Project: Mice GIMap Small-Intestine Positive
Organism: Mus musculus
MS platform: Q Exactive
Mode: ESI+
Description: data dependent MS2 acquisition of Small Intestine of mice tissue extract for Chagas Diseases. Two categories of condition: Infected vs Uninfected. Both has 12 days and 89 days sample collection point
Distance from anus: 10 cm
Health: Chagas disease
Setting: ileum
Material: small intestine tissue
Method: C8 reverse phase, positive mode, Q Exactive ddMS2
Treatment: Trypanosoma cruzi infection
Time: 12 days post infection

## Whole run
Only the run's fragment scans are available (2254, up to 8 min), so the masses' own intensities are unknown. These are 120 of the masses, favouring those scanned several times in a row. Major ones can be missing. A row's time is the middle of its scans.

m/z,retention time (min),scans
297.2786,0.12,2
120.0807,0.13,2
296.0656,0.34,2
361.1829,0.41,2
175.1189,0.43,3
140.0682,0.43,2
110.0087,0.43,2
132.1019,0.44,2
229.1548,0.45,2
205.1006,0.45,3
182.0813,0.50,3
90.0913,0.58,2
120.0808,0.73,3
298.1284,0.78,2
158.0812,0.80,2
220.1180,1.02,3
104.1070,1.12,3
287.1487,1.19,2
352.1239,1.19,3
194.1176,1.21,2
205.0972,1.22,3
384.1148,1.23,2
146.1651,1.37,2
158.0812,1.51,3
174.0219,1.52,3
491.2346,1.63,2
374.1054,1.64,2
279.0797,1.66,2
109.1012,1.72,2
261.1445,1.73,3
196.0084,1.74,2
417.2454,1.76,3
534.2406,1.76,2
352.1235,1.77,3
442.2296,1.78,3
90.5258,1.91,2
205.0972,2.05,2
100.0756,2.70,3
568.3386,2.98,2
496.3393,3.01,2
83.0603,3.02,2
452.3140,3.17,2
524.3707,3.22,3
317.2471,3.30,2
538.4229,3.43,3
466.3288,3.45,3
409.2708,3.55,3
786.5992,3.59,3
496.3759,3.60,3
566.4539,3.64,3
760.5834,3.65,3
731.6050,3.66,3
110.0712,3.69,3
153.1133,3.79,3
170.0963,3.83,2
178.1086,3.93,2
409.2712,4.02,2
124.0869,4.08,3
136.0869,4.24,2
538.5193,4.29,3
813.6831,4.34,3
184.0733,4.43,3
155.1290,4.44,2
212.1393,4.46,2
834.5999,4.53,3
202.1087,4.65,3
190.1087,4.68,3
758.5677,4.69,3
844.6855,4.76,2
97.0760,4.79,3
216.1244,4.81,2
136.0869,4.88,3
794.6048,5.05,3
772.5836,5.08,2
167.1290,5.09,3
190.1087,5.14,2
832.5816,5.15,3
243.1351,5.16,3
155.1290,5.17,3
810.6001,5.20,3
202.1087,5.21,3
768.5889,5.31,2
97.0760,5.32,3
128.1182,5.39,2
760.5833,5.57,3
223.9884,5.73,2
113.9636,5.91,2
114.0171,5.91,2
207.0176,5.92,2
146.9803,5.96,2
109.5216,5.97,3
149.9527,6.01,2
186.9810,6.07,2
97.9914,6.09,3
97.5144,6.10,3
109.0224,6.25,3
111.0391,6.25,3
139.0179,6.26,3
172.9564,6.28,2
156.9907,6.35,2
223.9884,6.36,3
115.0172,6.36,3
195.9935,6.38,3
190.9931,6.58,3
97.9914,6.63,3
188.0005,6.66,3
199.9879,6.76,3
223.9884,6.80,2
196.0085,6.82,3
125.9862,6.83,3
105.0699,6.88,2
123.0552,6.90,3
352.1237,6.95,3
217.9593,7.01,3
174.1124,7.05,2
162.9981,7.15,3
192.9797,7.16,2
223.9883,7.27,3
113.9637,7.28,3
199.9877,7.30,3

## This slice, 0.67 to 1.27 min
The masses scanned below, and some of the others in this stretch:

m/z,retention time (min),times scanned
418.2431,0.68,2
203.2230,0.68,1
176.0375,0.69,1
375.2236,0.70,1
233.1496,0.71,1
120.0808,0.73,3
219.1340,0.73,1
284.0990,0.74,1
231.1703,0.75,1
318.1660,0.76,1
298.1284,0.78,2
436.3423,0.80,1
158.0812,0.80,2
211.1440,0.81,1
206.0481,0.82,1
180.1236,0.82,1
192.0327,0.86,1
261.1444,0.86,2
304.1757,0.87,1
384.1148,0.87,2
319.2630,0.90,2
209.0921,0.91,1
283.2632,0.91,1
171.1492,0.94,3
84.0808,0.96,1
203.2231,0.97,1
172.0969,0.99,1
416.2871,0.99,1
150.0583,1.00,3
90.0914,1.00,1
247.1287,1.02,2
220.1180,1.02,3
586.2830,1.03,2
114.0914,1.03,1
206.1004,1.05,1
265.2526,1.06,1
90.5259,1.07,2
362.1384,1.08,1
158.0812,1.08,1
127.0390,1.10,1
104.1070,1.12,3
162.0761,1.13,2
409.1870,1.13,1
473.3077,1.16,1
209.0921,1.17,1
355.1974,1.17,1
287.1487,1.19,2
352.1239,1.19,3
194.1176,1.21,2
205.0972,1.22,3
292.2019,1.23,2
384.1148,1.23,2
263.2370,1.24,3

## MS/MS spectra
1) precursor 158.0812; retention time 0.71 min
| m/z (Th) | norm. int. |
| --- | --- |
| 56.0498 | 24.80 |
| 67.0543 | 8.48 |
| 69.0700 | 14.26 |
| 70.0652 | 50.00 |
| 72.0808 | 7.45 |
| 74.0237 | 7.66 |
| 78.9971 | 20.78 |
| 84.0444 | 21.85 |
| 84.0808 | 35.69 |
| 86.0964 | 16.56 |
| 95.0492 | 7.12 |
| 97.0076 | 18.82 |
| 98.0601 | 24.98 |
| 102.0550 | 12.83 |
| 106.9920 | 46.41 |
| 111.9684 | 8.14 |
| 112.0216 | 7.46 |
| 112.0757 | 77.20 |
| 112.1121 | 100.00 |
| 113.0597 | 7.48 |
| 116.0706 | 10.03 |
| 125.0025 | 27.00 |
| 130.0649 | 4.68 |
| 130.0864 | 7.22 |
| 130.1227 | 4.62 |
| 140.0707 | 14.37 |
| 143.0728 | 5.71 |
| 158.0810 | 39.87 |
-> Precursor loses H2O to 140.0707, CH2O2 to 112.0757, C2H4O2 to 98.0601, C2H2O3 to 84.0808. Fragments: 112.0757 C6H10NO+, 98.0601 C5H8NO+, 84.0808 C5H10N+, 84.0444 C4H6NO+, 70.0652 C4H8N+, 56.0498 C3H6N+. The ion is C7H12NO3+.

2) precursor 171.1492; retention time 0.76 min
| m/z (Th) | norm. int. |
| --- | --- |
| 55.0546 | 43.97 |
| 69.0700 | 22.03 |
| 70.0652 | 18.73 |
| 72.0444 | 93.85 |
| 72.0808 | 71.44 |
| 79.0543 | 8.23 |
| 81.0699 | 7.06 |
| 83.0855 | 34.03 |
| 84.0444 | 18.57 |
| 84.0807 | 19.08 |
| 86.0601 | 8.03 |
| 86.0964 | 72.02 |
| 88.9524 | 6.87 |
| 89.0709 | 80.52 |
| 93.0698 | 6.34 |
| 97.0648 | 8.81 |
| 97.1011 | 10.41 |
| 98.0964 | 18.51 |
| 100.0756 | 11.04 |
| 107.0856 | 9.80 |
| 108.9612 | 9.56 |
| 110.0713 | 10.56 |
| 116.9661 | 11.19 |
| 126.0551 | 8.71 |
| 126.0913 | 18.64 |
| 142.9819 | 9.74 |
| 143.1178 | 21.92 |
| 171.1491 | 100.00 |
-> Precursor loses C2H4 to 143.1178, C2H7N to 126.0913. Fragments: 89.0709 C3H9N2O+, 86.0964 C5H12N+, 72.0808 C4H10N+, 72.0444 C3H6NO+. Likely formula C9H18N2O ([M+H]+, ion C9H19N2O+).
Ranked candidates for C9H18N2O [M+H]+:
  3-Cyclohexyl-1,1-dimethylurea, CN(C)C(=O)NC1CCCCC1 0.19
  not listed 0.81

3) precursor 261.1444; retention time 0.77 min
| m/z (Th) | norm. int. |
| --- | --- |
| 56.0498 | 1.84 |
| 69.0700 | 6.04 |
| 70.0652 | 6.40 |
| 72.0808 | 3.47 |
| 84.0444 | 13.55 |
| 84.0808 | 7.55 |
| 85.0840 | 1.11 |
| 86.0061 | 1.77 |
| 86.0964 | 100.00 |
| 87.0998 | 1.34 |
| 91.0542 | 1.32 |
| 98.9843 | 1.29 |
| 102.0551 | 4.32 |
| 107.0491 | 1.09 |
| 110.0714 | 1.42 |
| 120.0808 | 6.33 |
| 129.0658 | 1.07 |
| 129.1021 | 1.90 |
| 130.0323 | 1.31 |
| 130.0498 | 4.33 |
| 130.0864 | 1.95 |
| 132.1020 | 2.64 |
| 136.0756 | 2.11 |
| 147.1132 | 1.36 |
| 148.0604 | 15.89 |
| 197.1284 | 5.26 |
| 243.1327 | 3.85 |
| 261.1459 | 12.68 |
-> Fragments: 148.0604 C5H10NO4+, 86.0964 C5H12N+. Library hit: Leu-Glu; C11H20N2O5; [M+H]+; CC(C)CC(N)C(=O)NC(CCC(=O)O)C(=O)O. No standard was run, so an isomer is possible. Class: Carboxylic acids and derivatives.

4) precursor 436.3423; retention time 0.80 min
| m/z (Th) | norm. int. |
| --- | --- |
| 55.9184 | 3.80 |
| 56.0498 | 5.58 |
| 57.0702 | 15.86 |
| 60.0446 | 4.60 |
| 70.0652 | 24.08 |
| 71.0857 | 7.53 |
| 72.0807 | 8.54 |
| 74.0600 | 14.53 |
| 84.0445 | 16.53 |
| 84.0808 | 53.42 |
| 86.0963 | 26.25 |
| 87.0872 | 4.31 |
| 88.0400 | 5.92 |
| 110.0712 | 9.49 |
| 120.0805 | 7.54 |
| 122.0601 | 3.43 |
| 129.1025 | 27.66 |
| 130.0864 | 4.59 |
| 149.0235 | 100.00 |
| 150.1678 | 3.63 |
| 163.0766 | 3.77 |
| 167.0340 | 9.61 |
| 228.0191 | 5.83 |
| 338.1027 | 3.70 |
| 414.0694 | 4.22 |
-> Assigned ions: 167.0340 C8H7O4+, 149.0235 C8H5O3+, 57.0702 C4H9+. The ion is C26H46NO4+. Class: Benzene and substituted derivatives.

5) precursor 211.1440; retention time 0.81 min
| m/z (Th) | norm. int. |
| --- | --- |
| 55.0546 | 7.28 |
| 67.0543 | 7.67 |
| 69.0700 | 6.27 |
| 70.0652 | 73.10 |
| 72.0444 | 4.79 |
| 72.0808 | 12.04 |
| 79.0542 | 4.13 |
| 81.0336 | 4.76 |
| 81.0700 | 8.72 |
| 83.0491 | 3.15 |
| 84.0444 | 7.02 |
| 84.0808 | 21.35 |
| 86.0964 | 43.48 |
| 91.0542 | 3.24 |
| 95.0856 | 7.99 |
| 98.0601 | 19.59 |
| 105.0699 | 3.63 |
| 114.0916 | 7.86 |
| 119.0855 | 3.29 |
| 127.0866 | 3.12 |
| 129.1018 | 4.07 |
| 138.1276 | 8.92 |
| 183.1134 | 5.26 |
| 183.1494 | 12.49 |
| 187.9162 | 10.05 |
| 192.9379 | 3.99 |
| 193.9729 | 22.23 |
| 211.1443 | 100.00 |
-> Precursor loses CO to 183.1494. Assigned product ions: 86.0964 C5H12N+, 84.0808 C5H10N+, 70.0652 C4H8N+. Likely Cyclo(proline-leucine), CC(C)CC1NC(=O)C2CCCN2C1=O or a close isomer (C11H18N2O2, [M+H]+). Class: Carboxylic acids and derivatives.
Ranked candidates for C11H18N2O2 [M+H]+:
  Cyclo(proline-leucine), CC(C)CC1NC(=O)C2CCCN2C1=O 0.36
  not listed 0.64

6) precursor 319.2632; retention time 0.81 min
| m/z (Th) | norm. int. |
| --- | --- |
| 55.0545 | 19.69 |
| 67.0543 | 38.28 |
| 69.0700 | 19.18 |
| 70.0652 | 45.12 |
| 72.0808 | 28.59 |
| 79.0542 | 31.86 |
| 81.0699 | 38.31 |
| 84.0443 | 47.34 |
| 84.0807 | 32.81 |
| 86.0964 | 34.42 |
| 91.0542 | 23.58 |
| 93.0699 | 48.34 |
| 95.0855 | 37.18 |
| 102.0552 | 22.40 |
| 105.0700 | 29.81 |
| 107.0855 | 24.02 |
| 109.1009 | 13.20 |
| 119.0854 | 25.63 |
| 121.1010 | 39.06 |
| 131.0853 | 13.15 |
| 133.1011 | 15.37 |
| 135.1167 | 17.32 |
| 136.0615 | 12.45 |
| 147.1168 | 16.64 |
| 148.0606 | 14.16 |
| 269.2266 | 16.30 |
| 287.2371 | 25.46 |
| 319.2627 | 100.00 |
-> Precursor loses CH4O to 287.2371. By mass alone: 121.1010 C9H13+, 93.0699 C7H9+, 84.0443 C4H6NO+, 81.0699 C6H9+, 70.0652 C4H8N+. No confident formula. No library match.

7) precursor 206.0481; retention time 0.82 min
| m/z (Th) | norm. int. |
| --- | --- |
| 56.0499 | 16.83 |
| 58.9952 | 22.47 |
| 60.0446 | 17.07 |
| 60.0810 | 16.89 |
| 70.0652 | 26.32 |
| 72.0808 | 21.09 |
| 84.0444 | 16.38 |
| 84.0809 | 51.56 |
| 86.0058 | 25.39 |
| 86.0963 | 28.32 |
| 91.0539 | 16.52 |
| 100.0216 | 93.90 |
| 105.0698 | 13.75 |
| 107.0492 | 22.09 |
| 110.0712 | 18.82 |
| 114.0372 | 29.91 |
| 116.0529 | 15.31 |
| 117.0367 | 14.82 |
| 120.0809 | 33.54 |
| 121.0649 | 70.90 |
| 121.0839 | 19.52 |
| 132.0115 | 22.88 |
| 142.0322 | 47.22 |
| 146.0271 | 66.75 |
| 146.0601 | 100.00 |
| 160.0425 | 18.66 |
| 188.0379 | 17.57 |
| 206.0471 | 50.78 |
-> Precursor loses H2O to 188.0379, CH2O2 to 160.0425, C2H4O2 to 146.0271, CH2O2 + H2O to 142.0322. Fragment formulas: 146.0271 C5H8NO2S+, 100.0216 C4H6NS+, 84.0809 C5H10N+. Likely formula C7H11NO4S ([M+H]+, ion C7H12NO4S+). Class: Carboxylic acids and derivatives.
Ranked candidates for C7H11NO4S [M+H]+:
  Telmesteine, CCOC(=O)N1CSCC1C(=O)O 0.28
  not listed 0.72

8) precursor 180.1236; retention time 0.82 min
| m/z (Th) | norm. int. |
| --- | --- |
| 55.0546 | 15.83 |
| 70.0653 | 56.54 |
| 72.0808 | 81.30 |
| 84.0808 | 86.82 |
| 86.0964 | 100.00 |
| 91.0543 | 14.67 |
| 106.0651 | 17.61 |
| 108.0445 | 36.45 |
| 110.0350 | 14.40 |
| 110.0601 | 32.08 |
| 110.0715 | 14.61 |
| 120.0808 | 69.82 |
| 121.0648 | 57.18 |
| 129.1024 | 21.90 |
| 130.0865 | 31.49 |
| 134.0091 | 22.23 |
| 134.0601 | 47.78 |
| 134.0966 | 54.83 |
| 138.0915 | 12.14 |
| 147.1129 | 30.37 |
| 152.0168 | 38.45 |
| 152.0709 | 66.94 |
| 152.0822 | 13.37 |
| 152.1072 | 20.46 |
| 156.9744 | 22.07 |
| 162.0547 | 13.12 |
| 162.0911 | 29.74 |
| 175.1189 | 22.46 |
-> By mass alone: 129.1024 C6H13N2O+, 110.0715 C5H8N3+, 86.0964 C5H12N+, 72.0808 C4H10N+. No confident formula. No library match.

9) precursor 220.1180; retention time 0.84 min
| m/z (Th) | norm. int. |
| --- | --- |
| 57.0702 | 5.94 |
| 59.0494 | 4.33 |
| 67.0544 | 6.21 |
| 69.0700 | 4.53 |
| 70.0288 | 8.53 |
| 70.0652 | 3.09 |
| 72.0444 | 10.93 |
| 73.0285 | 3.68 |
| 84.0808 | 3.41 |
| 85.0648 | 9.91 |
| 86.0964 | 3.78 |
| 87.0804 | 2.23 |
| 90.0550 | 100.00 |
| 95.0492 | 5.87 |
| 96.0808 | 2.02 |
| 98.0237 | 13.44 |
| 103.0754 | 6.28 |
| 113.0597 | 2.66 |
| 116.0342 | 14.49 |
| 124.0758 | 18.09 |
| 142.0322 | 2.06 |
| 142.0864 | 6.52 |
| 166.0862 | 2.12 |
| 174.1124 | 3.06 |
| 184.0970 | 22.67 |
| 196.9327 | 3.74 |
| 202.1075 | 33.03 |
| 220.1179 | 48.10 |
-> Assigned ions: 202.1075 C9H16NO4+, 90.0550 C3H8NO2+. [M+H]+ of pantothenic acid (C9H17NO5); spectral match. CC(C)(CO)C(O)C(=O)NCCC(=O)O. Belongs to Organooxygen compounds.

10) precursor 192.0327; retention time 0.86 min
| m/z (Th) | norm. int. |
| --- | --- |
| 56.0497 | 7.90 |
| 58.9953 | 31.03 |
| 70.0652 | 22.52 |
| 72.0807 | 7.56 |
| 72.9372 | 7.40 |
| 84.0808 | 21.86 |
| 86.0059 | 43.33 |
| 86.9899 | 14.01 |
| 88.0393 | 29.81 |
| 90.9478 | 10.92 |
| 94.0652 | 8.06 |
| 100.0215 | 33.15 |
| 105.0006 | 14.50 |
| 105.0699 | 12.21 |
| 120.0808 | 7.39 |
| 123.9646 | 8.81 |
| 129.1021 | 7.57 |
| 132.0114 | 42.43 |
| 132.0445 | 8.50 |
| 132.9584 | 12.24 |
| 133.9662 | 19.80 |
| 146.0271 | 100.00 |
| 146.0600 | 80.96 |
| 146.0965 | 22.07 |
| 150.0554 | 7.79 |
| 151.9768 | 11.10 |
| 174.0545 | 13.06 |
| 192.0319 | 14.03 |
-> Peaks explained: 146.0271 C5H8NO2S+, 132.0114 C4H6NO2S+, 100.0215 C4H6NS+, 86.0059 C3H4NS+. Likely formula C6H9NO4S ([M+H]+, ion C6H10NO4S+). Class: Carboxylic acids and derivatives.
Ranked candidates for C6H9NO4S [M+H]+:
  2-(carboxymethyl)-1,3-thiazolidine-4-carboxylic acid, O=C(O)CC1NC(C(=O)O)CS1 0.39
  2-methyl-1,3-thiazolidine-2,4-dicarboxylic acid, CC1(C(=O)O)NC(C(=O)O)CS1 0.20
  thiomorpholine-3,5-dicarboxylic acid, O=C(O)C1CSCC(C(=O)O)N1 0.06
  not listed 0.35

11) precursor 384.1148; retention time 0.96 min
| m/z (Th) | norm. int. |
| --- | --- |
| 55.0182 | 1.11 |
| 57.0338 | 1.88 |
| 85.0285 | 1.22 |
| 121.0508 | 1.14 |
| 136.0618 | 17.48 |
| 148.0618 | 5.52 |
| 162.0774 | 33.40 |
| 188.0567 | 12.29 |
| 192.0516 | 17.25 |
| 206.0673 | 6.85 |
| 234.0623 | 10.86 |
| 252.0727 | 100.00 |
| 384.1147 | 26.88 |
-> Neutral losses: C5H8O4 (an anhydropentose) to 252.0727. Characteristic ions: 136.0618 protonated adenine. Level 2: S-N6-succinyladenosine | C14H17N5O8 | [M+H]+ | O=C(O)CC(Nc1ncnc2c1ncn2C1OC(CO)C(O)C1O)C(=O)O. (Nucleosides, nucleotides, and analogues > Purine nucleosides)

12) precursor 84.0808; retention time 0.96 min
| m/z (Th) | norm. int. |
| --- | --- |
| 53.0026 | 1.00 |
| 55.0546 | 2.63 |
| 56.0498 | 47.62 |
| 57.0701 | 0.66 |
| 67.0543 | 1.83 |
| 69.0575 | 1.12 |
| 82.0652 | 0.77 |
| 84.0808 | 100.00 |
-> Fragments: 56.0498 C3H6N+, 55.0546 C4H7+. The ion is C5H10N+.

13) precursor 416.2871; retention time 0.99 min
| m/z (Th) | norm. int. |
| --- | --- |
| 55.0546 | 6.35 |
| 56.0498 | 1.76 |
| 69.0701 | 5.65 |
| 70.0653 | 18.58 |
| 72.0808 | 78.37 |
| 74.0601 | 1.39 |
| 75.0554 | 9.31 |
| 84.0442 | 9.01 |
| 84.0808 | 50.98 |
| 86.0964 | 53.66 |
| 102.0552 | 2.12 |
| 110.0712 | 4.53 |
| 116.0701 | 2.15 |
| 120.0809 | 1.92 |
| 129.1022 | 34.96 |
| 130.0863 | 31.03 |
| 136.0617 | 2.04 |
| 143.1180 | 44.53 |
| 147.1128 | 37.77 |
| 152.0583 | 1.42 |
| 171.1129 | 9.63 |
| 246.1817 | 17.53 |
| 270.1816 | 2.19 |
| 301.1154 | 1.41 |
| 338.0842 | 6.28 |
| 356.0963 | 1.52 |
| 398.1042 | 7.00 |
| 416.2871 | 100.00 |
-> Likely formula C19H37N5O5 ([M+H]+, ion C19H38N5O5+). Class: Polypeptides.

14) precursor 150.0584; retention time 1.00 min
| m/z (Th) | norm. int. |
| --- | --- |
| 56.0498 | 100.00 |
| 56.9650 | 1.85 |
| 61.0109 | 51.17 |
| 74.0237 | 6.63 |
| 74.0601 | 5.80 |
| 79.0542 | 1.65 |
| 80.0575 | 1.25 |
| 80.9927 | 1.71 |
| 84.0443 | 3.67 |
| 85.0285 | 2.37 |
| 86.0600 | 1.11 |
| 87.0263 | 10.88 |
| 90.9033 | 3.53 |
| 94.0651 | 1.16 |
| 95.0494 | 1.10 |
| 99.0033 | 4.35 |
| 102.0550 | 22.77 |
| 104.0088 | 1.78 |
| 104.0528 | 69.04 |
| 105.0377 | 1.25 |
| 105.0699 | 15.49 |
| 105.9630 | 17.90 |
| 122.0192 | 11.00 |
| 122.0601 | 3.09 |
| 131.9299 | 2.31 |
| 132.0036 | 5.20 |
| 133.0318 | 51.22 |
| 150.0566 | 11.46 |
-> C5H11NO2S, seen as [M+H]+. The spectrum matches Methionine, CSCCC(N)C(=O)O (MSI level 2). Regioisomers cannot be ruled out by MS2. Belongs to Organic acids and derivatives > Carboxylic acids and derivatives.

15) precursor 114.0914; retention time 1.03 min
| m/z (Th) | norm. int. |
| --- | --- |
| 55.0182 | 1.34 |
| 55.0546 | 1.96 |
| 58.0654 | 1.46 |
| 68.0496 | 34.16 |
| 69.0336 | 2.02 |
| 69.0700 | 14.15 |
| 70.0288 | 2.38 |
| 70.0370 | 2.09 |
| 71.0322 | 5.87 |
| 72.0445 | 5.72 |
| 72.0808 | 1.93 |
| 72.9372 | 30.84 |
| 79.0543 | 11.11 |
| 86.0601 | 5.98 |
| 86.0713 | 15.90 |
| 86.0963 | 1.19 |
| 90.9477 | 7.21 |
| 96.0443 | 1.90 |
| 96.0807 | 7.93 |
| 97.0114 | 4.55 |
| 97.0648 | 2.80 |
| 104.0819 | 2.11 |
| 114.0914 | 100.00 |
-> Fragments: 96.0807 C6H10N+, 86.0601 C4H8NO+, 79.0543 C6H7+, 72.0445 C3H6NO+, 69.0700 C5H9+, 68.0496 C4H6N+. The ion is C6H12NO+. May be an in-source fragment.

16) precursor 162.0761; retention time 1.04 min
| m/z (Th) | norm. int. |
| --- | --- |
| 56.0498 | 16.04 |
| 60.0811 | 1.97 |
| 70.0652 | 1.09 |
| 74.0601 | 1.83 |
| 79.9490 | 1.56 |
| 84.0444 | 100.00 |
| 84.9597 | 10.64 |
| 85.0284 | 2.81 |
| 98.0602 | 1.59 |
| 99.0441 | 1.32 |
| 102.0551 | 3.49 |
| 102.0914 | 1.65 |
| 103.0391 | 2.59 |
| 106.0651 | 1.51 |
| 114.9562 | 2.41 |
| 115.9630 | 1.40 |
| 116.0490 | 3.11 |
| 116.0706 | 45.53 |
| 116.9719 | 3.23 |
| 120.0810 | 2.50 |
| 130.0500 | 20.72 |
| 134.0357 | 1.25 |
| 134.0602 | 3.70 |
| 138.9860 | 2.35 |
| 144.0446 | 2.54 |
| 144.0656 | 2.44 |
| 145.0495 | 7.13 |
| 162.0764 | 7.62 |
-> Assigned product ions: 130.0500 C5H8NO3+, 116.0706 C5H10NO2+, 84.0444 C4H6NO+. C6H11NO4, seen as [M+H]+. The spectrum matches Glutamic acid gamma methyl ester, COC(=O)CCC(N)C(=O)O (MSI level 2).

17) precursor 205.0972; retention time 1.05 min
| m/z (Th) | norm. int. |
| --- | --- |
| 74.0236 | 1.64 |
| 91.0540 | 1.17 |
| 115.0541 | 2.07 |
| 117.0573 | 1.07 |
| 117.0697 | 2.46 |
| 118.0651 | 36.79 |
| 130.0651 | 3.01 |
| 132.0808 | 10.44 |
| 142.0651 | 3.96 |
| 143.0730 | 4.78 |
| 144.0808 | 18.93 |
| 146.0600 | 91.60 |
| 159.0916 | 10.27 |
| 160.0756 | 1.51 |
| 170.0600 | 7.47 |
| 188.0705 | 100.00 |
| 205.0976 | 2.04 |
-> Fragments: 188.0705 C11H10NO2+, 146.0600 C9H8NO+. Level 2: Tryptophan | C11H12N2O2 | [M+H]+ | C(c1c[nH]c2ccccc12)C(N)C(=O)O Regioisomers cannot be ruled out by MS2. Class: Organoheterocyclic compounds > Indoles and derivatives.

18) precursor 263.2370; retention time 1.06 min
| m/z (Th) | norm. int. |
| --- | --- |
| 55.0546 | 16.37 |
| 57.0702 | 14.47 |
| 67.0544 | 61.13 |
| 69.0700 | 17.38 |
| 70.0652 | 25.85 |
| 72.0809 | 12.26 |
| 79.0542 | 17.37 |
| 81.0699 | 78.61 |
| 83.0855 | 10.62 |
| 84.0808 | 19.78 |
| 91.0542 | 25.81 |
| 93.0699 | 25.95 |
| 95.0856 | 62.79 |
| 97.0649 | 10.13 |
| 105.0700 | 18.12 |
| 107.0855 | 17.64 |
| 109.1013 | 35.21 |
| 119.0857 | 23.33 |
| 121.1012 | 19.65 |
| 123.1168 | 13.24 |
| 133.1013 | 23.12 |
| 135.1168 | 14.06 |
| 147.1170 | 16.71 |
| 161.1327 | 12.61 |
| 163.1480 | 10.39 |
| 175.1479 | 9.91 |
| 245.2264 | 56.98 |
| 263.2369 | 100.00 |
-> Fragments: 245.2264 C18H29+, 109.1013 C8H13+, 95.0856 C7H11+, 93.0699 C7H9+, 81.0699 C6H9+, 67.0544 C5H7+. Precursor ion composition C18H31O+; no structure assigned.

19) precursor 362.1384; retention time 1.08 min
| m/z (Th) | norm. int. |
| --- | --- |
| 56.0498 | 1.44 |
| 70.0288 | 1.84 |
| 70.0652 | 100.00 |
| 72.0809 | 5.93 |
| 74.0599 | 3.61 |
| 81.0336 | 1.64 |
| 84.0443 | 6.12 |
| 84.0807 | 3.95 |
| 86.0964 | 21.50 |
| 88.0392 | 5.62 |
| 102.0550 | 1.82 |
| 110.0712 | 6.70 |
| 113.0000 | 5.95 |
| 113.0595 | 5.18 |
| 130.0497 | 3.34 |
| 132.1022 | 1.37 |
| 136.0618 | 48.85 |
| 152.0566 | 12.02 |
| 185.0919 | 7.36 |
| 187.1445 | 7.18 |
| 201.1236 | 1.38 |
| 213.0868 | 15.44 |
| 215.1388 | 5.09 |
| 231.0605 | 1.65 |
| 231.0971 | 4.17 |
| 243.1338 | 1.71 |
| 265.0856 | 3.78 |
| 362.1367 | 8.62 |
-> Peaks explained: 213.0868 C9H13N2O4+, 187.1445 C9H19N2O2+, 185.0919 C8H13N2O3+, 110.0712 C5H8N3+, 86.0964 C5H12N+, 70.0652 C4H8N+. Likely formula C14H23N3O6S ([M+H]+, ion C14H24N3O6S+).
Ranked candidates for C14H23N3O6S [M+H]+:
  Pro-Asp-Met, CSCCC(NC(=O)C(CC(=O)O)NC(=O)C1CCCN1)C(=O)O 0.50
  not listed 0.50

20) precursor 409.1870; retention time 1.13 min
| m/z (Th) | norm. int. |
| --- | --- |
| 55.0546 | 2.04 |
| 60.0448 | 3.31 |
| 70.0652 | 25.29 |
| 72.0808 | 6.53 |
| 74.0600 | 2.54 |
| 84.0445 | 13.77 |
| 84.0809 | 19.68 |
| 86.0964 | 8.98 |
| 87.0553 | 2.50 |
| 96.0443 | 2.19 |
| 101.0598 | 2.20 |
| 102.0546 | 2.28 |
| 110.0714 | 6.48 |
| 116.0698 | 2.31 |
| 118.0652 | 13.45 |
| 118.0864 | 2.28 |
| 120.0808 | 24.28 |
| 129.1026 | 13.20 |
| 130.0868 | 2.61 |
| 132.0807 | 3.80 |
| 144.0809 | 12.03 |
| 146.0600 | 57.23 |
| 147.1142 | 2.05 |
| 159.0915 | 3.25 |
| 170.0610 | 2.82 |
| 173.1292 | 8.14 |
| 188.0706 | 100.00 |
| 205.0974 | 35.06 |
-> Assigned product ions: 188.0706 C11H10NO2+, 146.0600 C9H8NO+. The ion is C22H25N4O4+. Class: Indoles and derivatives.

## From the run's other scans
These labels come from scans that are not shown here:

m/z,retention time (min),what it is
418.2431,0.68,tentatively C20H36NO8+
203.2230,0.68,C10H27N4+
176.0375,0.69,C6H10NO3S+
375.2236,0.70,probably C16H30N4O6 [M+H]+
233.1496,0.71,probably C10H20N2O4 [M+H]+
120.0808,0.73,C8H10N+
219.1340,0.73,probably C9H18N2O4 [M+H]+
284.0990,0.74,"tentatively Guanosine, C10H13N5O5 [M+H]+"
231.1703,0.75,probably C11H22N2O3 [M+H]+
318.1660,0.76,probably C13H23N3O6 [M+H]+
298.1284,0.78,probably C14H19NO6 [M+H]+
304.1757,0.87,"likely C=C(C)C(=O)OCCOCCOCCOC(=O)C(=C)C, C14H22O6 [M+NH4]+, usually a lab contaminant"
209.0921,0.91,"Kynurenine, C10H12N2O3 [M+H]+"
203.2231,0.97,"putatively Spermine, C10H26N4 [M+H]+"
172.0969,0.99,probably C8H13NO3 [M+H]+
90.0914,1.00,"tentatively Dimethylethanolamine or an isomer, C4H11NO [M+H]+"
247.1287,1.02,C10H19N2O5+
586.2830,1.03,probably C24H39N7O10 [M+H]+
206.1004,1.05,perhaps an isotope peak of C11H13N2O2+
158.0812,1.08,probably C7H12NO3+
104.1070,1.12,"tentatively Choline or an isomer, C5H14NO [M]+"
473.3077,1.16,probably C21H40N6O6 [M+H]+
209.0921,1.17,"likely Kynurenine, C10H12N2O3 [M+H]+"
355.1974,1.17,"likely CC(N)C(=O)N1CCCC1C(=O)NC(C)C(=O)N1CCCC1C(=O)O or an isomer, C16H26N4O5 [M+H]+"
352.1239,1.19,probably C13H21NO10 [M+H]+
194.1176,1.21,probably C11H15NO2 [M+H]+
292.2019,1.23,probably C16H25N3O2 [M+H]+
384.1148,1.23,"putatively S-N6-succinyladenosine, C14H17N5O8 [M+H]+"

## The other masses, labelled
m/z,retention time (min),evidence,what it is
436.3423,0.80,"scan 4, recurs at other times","C26H46NO4+ (perhaps background, or a peak's tail)"
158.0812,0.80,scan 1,C7H12NO3+
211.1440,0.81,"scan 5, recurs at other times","likely Cyclo(proline-leucine) or an isomer, C11H18N2O2 [M+H]+ (perhaps background, or a peak's tail)"
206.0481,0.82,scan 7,probably C7H11NO4S [M+H]+
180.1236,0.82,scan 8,unassigned
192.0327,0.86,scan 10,probably C6H9NO4S [M+H]+
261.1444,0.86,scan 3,"putatively Leu-Glu or an isomer, C11H20N2O5 [M+H]+"
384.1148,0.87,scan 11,"putatively S-N6-succinyladenosine, C14H17N5O8 [M+H]+"
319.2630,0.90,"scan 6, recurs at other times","unassigned (perhaps background, or a peak's tail)"
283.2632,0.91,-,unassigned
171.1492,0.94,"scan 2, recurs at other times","probably C9H18N2O [M+H]+ (perhaps background, or a peak's tail)"
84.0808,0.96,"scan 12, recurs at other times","C5H10N+ (perhaps background, or a peak's tail)"
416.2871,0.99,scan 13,probably C19H37N5O5 [M+H]+
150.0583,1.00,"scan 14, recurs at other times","putatively Methionine, C5H11NO2S [M+H]+ (perhaps background, or a peak's tail)"
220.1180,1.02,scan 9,"putatively pantothenic acid, C9H17NO5 [M+H]+"
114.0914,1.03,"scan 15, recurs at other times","C6H12NO+ (perhaps background, or a peak's tail)"
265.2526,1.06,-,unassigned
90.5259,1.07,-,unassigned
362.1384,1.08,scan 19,probably C14H23N3O6S [M+H]+
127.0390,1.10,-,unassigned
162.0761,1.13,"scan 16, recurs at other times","putatively Glutamic acid gamma methyl ester, C6H11NO4 [M+H]+ (perhaps background, or a peak's tail)"
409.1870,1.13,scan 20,C22H25N4O4+
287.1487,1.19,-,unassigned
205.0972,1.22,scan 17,"putatively Tryptophan, C11H12N2O2 [M+H]+"
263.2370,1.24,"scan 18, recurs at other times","C18H31O+ (perhaps background, or a peak's tail)"